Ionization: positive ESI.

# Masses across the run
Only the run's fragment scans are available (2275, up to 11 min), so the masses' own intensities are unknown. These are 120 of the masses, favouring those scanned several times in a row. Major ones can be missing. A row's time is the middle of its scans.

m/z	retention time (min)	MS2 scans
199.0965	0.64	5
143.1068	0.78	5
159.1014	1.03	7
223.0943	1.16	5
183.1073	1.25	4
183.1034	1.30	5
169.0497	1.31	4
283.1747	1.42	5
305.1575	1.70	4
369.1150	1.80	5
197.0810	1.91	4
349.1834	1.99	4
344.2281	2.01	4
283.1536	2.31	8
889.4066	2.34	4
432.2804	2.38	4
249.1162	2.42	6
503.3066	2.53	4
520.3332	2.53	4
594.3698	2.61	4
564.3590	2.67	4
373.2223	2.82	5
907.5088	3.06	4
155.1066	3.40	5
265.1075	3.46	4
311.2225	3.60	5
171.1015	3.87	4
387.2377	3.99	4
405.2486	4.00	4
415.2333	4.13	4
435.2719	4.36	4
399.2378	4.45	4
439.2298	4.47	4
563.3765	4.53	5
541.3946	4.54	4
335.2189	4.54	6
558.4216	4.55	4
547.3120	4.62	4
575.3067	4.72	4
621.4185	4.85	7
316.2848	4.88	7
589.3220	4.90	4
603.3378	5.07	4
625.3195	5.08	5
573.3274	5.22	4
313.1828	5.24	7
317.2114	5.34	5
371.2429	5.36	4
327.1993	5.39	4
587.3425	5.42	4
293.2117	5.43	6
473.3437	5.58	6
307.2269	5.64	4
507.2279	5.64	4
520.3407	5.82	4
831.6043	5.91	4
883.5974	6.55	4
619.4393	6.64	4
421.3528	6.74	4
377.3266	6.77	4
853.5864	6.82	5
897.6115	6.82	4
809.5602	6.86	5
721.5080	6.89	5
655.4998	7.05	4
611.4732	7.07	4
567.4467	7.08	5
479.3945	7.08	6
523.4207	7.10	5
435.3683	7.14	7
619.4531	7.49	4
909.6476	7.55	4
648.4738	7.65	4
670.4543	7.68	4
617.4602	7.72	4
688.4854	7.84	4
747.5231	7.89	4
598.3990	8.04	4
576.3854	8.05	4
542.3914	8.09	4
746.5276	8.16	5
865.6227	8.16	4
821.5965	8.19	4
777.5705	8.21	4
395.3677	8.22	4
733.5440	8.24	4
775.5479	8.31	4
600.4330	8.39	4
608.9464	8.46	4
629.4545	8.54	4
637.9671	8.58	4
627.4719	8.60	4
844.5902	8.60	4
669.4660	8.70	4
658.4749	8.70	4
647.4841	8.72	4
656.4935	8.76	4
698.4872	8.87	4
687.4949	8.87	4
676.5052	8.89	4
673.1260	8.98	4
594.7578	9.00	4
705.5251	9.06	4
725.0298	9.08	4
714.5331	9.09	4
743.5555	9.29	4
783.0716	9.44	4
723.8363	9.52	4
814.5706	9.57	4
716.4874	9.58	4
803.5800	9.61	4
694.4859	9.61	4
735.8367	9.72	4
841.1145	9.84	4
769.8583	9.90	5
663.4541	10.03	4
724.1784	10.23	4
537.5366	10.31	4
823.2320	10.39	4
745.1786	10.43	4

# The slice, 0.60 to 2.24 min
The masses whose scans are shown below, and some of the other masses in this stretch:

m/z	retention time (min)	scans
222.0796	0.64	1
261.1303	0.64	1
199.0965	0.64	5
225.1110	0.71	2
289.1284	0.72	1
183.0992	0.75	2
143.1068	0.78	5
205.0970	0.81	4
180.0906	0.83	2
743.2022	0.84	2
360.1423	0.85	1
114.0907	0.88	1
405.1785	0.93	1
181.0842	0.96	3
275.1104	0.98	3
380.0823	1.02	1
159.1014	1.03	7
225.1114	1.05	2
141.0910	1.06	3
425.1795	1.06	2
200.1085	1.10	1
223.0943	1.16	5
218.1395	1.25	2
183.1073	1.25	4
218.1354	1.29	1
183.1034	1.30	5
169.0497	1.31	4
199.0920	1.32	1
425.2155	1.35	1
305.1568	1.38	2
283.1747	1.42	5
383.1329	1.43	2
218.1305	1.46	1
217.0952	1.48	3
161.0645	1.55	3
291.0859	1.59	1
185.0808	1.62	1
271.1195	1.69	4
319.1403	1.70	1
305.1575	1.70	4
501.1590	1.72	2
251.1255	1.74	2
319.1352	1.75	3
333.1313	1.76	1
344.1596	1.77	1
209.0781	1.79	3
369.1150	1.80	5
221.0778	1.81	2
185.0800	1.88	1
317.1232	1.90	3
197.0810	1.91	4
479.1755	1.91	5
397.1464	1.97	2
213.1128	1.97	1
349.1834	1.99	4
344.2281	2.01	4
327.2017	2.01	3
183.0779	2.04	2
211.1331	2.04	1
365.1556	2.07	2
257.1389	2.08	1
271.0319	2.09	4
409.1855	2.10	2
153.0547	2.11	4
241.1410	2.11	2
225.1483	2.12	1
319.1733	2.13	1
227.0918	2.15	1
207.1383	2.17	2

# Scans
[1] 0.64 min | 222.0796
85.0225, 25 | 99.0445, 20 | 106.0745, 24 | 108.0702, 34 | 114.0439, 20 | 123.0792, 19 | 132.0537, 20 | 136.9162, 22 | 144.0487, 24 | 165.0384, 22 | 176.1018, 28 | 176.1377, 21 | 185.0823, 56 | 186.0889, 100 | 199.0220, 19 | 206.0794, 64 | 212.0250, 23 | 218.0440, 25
Fragments with one fitting formula: 99.0445 C5H7O2+.

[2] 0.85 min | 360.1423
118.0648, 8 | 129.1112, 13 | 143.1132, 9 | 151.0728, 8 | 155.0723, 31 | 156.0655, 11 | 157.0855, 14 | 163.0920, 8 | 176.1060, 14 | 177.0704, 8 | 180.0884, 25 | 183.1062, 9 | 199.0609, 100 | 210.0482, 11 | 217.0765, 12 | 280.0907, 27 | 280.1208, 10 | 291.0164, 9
Fragments with one fitting formula: 156.0655 C7H10NO3+, 118.0648 C8H8N+.

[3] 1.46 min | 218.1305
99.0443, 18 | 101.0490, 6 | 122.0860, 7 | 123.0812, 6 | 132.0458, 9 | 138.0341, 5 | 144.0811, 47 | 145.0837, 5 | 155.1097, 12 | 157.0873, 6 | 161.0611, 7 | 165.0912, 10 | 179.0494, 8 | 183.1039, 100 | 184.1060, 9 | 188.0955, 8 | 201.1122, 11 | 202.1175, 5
Fragments with one fitting formula: 144.0811 C10H10N+, 123.0812 C8H11O+.

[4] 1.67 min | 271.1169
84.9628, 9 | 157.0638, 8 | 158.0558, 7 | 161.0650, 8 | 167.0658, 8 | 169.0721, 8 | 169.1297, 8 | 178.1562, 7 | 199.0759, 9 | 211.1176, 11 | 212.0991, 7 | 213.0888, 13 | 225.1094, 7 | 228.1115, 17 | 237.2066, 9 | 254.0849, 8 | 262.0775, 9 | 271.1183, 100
Losses from the precursor: HNCO to 228.1115. Fragments with one fitting formula: 169.0721 C6H9N4O2+.

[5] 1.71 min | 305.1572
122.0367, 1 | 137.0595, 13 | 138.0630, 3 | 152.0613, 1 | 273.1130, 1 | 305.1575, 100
Tentatively Hexaethylene glycol, OCCOCCOCCOCCOCCOCCO (C12H26O7, [M+Na]+). Another ion of the same compound would help confirm this. (p = 0.54).
Assigned peaks:
  137.0595 C8H9O2+
  305.1575 precursor

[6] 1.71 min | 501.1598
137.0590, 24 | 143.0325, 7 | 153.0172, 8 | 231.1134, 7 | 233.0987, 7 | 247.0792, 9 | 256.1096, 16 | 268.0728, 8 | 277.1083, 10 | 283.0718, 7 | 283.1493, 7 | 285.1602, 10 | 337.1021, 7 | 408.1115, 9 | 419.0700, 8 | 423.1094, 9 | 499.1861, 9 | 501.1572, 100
Best ion formula, uncertain: C20H30NaO13+. A better scan would help confirm this.

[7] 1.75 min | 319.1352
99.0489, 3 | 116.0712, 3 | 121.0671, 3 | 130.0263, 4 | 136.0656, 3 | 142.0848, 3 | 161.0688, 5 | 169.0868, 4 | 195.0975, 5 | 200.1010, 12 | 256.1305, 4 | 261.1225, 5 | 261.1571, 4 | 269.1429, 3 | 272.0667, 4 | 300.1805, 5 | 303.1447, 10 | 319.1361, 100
Best ion formula, uncertain: C12H24NaO8+. A better scan would help confirm this.

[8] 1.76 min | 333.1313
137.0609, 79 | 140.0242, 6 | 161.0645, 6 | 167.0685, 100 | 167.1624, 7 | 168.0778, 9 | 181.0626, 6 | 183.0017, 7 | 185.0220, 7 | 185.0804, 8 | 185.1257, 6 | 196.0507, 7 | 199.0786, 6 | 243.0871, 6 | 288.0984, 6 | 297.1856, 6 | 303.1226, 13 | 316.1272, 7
The ion is C18H21O6+. A better scan would help confirm this.

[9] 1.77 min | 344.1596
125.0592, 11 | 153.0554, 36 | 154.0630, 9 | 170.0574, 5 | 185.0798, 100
Best ion formula, uncertain: C18H22N3O4+. (p = 0.51).
Assigned peaks:
  125.0592 C7H9O2+
  153.0554 C8H9O3+

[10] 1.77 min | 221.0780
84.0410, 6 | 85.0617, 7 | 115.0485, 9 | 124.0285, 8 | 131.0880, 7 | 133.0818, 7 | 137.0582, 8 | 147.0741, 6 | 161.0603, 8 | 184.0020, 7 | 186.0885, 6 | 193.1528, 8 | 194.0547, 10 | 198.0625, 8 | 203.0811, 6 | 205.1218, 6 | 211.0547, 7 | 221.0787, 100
Best ion formula, uncertain: C10H14NaO4+. A better scan would help confirm this.

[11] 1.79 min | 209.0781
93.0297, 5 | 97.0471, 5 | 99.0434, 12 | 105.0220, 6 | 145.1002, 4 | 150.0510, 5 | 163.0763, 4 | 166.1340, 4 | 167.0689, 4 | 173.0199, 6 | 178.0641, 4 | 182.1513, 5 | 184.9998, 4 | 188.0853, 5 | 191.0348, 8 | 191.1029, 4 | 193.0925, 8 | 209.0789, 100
Best ion formula, uncertain: C9H14NaO4+. A better scan would help confirm this.

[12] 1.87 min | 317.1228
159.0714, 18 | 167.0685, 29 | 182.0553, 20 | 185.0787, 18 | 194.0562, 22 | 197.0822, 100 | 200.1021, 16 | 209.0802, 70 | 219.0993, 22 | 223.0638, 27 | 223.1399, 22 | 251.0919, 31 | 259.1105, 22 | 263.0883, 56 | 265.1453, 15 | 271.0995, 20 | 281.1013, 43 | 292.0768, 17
Best ion formula, uncertain: C14H21O8+. Possibly formed in the source.

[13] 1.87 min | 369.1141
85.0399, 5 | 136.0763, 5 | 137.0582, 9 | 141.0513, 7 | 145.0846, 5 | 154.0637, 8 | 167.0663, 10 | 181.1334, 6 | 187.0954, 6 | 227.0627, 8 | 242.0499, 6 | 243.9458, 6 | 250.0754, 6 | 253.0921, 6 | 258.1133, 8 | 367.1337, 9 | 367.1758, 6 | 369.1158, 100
Best ion formula, uncertain: C15H22NaO9+. A better scan would help confirm this.

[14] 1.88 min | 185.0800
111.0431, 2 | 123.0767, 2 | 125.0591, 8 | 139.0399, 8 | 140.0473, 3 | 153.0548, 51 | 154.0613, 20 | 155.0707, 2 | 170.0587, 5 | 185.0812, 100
Likely 3,4,5-Trimethoxyphenol, COc1cc(O)cc(OC)c1OC or a close isomer (C9H12O4, [M+H]+). (p = 0.70). Class: Phenols. A better scan would help confirm this.
Chance of each structure for C9H12O4 [M+H]+:
  3,4,5-Trimethoxyphenol, COc1cc(O)cc(OC)c1OC 0.21
  2,4,5-trimethoxyphenol, COc1cc(OC)c(OC)cc1O 0.05
  2,3,5-trimethoxyphenol, COc1cc(O)c(OC)c(OC)c1 0.04
  something else 0.70
Assigned peaks:
  111.0431 C6H7O2+ (loss of C3H6O2)
  125.0591 C7H9O2+ (loss of C2H4O2)
  139.0399 C7H7O3+ (loss of C2H6O)
  153.0548 C8H9O3+ (loss of CH4O)
  155.0707 C8H11O3+ (loss of CH2O)
  185.0812 precursor

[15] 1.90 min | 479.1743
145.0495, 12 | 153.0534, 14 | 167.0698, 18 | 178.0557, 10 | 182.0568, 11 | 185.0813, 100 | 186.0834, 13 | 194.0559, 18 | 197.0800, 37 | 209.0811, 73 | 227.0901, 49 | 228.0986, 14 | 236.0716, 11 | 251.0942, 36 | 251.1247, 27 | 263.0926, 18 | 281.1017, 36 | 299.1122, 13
Likely Kelampayoside A, COc1cc(OC2OC(COC3OCC(O)(CO)C3O)C(O)C(O)C2O)cc(OC)c1OC or a close isomer (C20H30O13, [M+H]+). (p = 0.86). Class: Organooxygen compounds.
Chance of each structure for C20H30O13 [M+H]+:
  Kelampayoside A, COc1cc(OC2OC(COC3OCC(O)(CO)C3O)C(O)C(O)C2O)cc(OC)c1OC 0.23
  COc1cc(OC2OC(COC3OCC(O)C(O)C3O)C(O)C(O)C2O)cc(OC)c1OC 0.03
  something else 0.74
Assigned peaks:
  145.0495 C6H9O4+
  167.0698 C9H11O3+
  182.0568 C9H10O4+•
  185.0813 C9H13O4+
  197.0800 C10H13O4+
  209.0811 C11H13O4+
  228.0986 C11H16O5+•
  263.0926 C14H15O5+
  281.1017 C14H17O6+
  299.1122 C14H19O7+

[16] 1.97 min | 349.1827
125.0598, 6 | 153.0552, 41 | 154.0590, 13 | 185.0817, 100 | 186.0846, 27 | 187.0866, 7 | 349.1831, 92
Tentatively heptaethylene glycol, OCCOCCOCCOCCOCCOCCOCCO (C14H30O8, [M+Na]+). (p = 0.54). Class: Organooxygen compounds. Another ion of the same compound would help confirm this.
Assigned peaks:
  125.0598 C7H9O2+
  153.0552 C8H9O3+
  185.0817 C9H13O4+
  349.1831 precursor

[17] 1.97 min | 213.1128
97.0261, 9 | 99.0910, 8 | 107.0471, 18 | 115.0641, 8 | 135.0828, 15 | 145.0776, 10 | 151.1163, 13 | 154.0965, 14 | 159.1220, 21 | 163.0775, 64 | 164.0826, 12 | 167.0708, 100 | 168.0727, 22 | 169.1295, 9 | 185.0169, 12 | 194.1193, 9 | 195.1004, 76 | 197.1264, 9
Losses from the precursor: C2H6O to 167.0708. Fragments with one fitting formula: 167.0708 C9H11O3+, 99.0910 C5H11N2+.

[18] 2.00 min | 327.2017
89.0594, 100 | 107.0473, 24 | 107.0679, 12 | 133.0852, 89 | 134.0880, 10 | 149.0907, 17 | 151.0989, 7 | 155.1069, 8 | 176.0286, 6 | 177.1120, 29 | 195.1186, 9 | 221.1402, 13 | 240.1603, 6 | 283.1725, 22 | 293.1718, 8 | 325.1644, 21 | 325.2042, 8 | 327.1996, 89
Comes out with scan 16, and the two masses fit one molecule, C14H30O8, as [M+Na]+ there and [M+H]+ here. C14H30O8, seen as [M+H]+; assigned to heptaethylene glycol, OCCOCCOCCOCCOCCOCCOCCO. (p = 1.00). Class: Organooxygen compounds.
Chance of each structure for C14H30O8 [M+H]+:
  heptaethylene glycol, OCCOCCOCCOCCOCCOCCOCCO 1.00
  something else 0.00
Assigned peaks:
  89.0594 C4H9O2+ from *CCOCCO
  133.0852 C6H13O3+ from *CCOCCOCCO
  155.1069 C9H15O2+
  177.1120 C8H17O4+ from *CCOCCOCCOCCO
  327.1996 precursor

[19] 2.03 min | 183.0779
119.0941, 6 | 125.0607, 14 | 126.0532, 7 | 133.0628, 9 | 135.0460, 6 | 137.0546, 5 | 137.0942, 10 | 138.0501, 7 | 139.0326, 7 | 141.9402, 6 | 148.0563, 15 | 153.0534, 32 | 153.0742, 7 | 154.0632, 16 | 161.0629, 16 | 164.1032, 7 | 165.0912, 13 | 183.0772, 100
Best ion formula, uncertain: C6H16O4P+. A better scan would help confirm this. Much of the strong signal is not assigned to this ion.

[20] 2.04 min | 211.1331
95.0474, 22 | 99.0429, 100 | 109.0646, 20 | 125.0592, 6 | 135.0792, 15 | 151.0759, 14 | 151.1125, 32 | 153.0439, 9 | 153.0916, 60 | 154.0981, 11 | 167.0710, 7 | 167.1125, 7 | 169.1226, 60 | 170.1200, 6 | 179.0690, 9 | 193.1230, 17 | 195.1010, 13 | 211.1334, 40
Ion C12H19O3+, likely [M+H]+ of C12H18O3; structure open. (p = 0.91).
Assigned peaks:
  109.0646 C7H9O+
  125.0592 C7H9O2+ (loss of C5H10O)
  151.0759 C9H11O2+ (loss of C3H8O)
  151.1125 C10H15O+ (loss of C2H4O2)
  153.0916 C9H13O2+ (loss of C3H6O)
  167.0710 C9H11O3+ (loss of C3H8)
  169.1226 C10H17O2+ (loss of C2H2O)
  193.1230 C12H17O2+ (loss of H2O)
  195.1010 C11H15O3+ (loss of CH4)
  211.1334 precursor

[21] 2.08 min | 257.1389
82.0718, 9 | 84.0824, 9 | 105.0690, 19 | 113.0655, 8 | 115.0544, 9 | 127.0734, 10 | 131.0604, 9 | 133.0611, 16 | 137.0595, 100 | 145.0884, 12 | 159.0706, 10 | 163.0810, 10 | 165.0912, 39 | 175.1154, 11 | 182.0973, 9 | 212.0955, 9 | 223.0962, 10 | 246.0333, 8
Best ion formula, uncertain: C13H21O5+. (p = 0.70).
Assigned peaks:
  105.0690 C8H9+
  115.0544 C9H7+
  137.0595 C8H9O2+
  165.0912 C10H13O2+ (loss of C3H8O3)
  223.0962 C12H15O4+

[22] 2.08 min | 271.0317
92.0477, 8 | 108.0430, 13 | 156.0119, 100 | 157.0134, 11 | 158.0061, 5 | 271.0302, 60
Tentatively sulfamethizole, Cc1nnc(NS(=O)(=O)c2ccc(N)cc2)s1 (C9H10N4O2S2, [M+H]+). A better scan would help confirm this. (p = 0.54).
Chance of each structure for C9H10N4O2S2 [M+H]+:
  sulfamethizole, Cc1nnc(NS(=O)(=O)c2ccc(N)cc2)s1 0.54
  something else 0.46
Assigned peaks:
  108.0430 C4H4N4+•
  156.0119 C6H6NO2S+
  271.0302 precursor

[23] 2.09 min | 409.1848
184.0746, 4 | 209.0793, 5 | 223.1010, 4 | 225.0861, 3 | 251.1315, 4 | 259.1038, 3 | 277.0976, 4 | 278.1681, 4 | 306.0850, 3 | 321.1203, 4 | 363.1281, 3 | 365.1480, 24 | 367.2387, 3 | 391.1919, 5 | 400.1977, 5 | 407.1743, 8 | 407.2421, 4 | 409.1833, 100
No confident match or formula.

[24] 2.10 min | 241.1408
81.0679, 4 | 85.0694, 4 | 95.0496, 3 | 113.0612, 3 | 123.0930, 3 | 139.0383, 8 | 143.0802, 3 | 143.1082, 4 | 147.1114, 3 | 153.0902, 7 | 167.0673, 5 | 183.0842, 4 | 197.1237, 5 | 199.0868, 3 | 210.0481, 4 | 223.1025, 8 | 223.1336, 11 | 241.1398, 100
Best ion formula, uncertain: C11H22NaO4+. A better scan would help confirm this.

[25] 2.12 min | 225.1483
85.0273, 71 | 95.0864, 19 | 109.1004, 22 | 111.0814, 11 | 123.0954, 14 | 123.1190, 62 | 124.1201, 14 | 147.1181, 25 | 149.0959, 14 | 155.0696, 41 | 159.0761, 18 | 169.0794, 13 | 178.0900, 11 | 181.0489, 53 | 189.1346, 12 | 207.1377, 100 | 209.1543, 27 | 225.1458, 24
The ion is C13H21O3+.

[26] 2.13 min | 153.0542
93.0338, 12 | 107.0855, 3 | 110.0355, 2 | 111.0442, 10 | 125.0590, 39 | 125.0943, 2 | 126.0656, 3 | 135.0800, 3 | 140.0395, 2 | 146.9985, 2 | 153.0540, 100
Ion C8H9O3+, likely [M+H]+ of C8H8O3; structure open. A better scan would help confirm this. (p = 0.81).
Chance of each structure for C8H8O3 [M+H]+:
  5-methoxy-4-oxocyclohexa-1,5-diene-1-carbaldehyde, COC1=CC(C=O)=CCC1=O 0.10
  Vanillin, COc1cc(C=O)ccc1O 0.07
  4-methoxy-3-methyl-5-methylidenecyclopent-3-ene-1,2-dione, C=C1C(=O)C(=O)C(C)=C1OC 0.05
  something else 0.78
Assigned peaks:
  93.0338 C6H5O+ (loss of C2H4O2)
  111.0442 C6H7O2+ (loss of C2H2O)
  125.0590 C7H9O2+ (loss of CO)
  153.0540 precursor

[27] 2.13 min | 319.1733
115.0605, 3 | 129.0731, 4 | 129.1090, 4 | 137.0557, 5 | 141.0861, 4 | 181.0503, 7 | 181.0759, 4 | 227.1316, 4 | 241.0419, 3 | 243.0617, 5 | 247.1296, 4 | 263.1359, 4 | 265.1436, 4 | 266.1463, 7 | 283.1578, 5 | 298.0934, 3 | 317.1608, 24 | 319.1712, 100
Best ion formula, uncertain: C13H28NaO7+. Another ion of the same compound would help confirm this.

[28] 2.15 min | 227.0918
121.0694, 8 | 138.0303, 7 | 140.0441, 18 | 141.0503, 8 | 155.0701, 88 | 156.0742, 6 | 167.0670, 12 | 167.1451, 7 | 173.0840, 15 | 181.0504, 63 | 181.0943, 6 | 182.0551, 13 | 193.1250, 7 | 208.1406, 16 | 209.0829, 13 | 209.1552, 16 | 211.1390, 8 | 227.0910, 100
Ion C11H15O5+, likely [M+H]+ of C11H14O5; structure open. (p = 0.81).
Chance of each structure for C11H14O5 [M+H]+:
  COc1cc(C(=O)CCO)cc(OC)c1O 0.31
  something else 0.69
Assigned peaks:
  155.0701 C8H11O3+ (loss of C3H4O2)
  181.0504 C9H9O4+ (loss of C2H6O)
  227.0910 precursor

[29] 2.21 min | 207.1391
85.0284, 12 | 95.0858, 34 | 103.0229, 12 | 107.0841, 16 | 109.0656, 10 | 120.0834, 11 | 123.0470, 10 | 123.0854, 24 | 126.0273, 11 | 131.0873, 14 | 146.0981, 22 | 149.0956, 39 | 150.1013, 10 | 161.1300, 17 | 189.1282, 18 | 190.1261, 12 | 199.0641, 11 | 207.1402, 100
Losses from the precursor: H2O to 189.1282. Fragments with one fitting formula: 95.0858 C7H11+, 85.0284 C4H5O2+.

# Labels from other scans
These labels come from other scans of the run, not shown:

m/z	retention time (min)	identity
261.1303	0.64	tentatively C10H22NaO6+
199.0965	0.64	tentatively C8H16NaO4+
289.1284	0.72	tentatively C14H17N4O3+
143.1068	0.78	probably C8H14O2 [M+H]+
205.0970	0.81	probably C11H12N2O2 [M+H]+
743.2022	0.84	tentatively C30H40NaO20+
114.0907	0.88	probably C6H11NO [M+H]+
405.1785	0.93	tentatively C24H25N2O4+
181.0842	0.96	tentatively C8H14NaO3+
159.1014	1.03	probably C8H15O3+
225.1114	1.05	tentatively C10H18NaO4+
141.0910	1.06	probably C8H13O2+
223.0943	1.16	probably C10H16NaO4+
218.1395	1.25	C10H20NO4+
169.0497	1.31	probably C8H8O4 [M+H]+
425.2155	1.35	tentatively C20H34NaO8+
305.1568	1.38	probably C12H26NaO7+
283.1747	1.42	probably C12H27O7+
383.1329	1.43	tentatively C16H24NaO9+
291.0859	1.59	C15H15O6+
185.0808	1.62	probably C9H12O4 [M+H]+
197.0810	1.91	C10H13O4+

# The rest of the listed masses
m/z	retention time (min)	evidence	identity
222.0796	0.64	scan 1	not assigned
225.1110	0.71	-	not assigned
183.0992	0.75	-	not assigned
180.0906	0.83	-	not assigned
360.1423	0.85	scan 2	not assigned
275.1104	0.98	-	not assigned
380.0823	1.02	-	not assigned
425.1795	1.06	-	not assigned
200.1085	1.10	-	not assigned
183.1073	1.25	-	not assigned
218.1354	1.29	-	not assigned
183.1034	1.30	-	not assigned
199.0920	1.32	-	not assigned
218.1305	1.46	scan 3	not assigned
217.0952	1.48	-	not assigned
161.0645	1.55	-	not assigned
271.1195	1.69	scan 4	not assigned
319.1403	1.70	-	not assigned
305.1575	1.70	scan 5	tentatively Hexaethylene glycol, C12H26O7 [M+Na]+, usually a lab contaminant
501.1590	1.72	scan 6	tentatively C20H30NaO13+
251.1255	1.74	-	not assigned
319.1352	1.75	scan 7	tentatively C12H24NaO8+
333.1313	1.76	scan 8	probably C18H21O6+
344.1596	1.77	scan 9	tentatively C18H22N3O4+
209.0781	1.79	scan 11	tentatively C9H14NaO4+
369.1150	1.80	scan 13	tentatively C15H22NaO9+
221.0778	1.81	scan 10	tentatively C10H14NaO4+
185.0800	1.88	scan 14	likely 3,4,5-Trimethoxyphenol or an isomer, C9H12O4 [M+H]+
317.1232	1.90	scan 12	tentatively C14H21O8+
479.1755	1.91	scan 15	likely Kelampayoside A or an isomer, C20H30O13 [M+H]+
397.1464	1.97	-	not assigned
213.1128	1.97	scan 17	not assigned
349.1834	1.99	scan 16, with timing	probably [M+Na]+ of the molecule that gives 327.2017 (heptaethylene glycol), usually a lab contaminant
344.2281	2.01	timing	probably [M+NH4]+ of the molecule that gives 327.2017 (heptaethylene glycol), usually a lab contaminant
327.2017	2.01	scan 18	heptaethylene glycol, C14H30O8 [M+H]+, usually a lab contaminant
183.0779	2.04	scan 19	tentatively C6H16O4P+ (the spectrum may be mixed)
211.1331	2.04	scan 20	probably C12H18O3 [M+H]+
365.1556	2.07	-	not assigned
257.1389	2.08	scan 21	tentatively C13H21O5+
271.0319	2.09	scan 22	tentatively sulfamethizole, C9H10N4O2S2 [M+H]+, often an added standard
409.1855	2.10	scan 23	not assigned
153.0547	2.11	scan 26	probably C8H8O3 [M+H]+
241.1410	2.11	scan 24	tentatively C11H22NaO4+
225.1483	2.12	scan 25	probably C13H21O3+
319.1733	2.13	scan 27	tentatively C13H28NaO7+
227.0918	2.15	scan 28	probably C11H14O5 [M+H]+
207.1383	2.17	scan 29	not assigned

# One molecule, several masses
- At 2.01 min, 3 masses probably come from one molecule, heptaethylene glycol (C14H30O8), usually a lab contaminant: 327.2017 [M+H]+, 349.1834 [M+Na]+ and 344.2281 [M+NH4]+.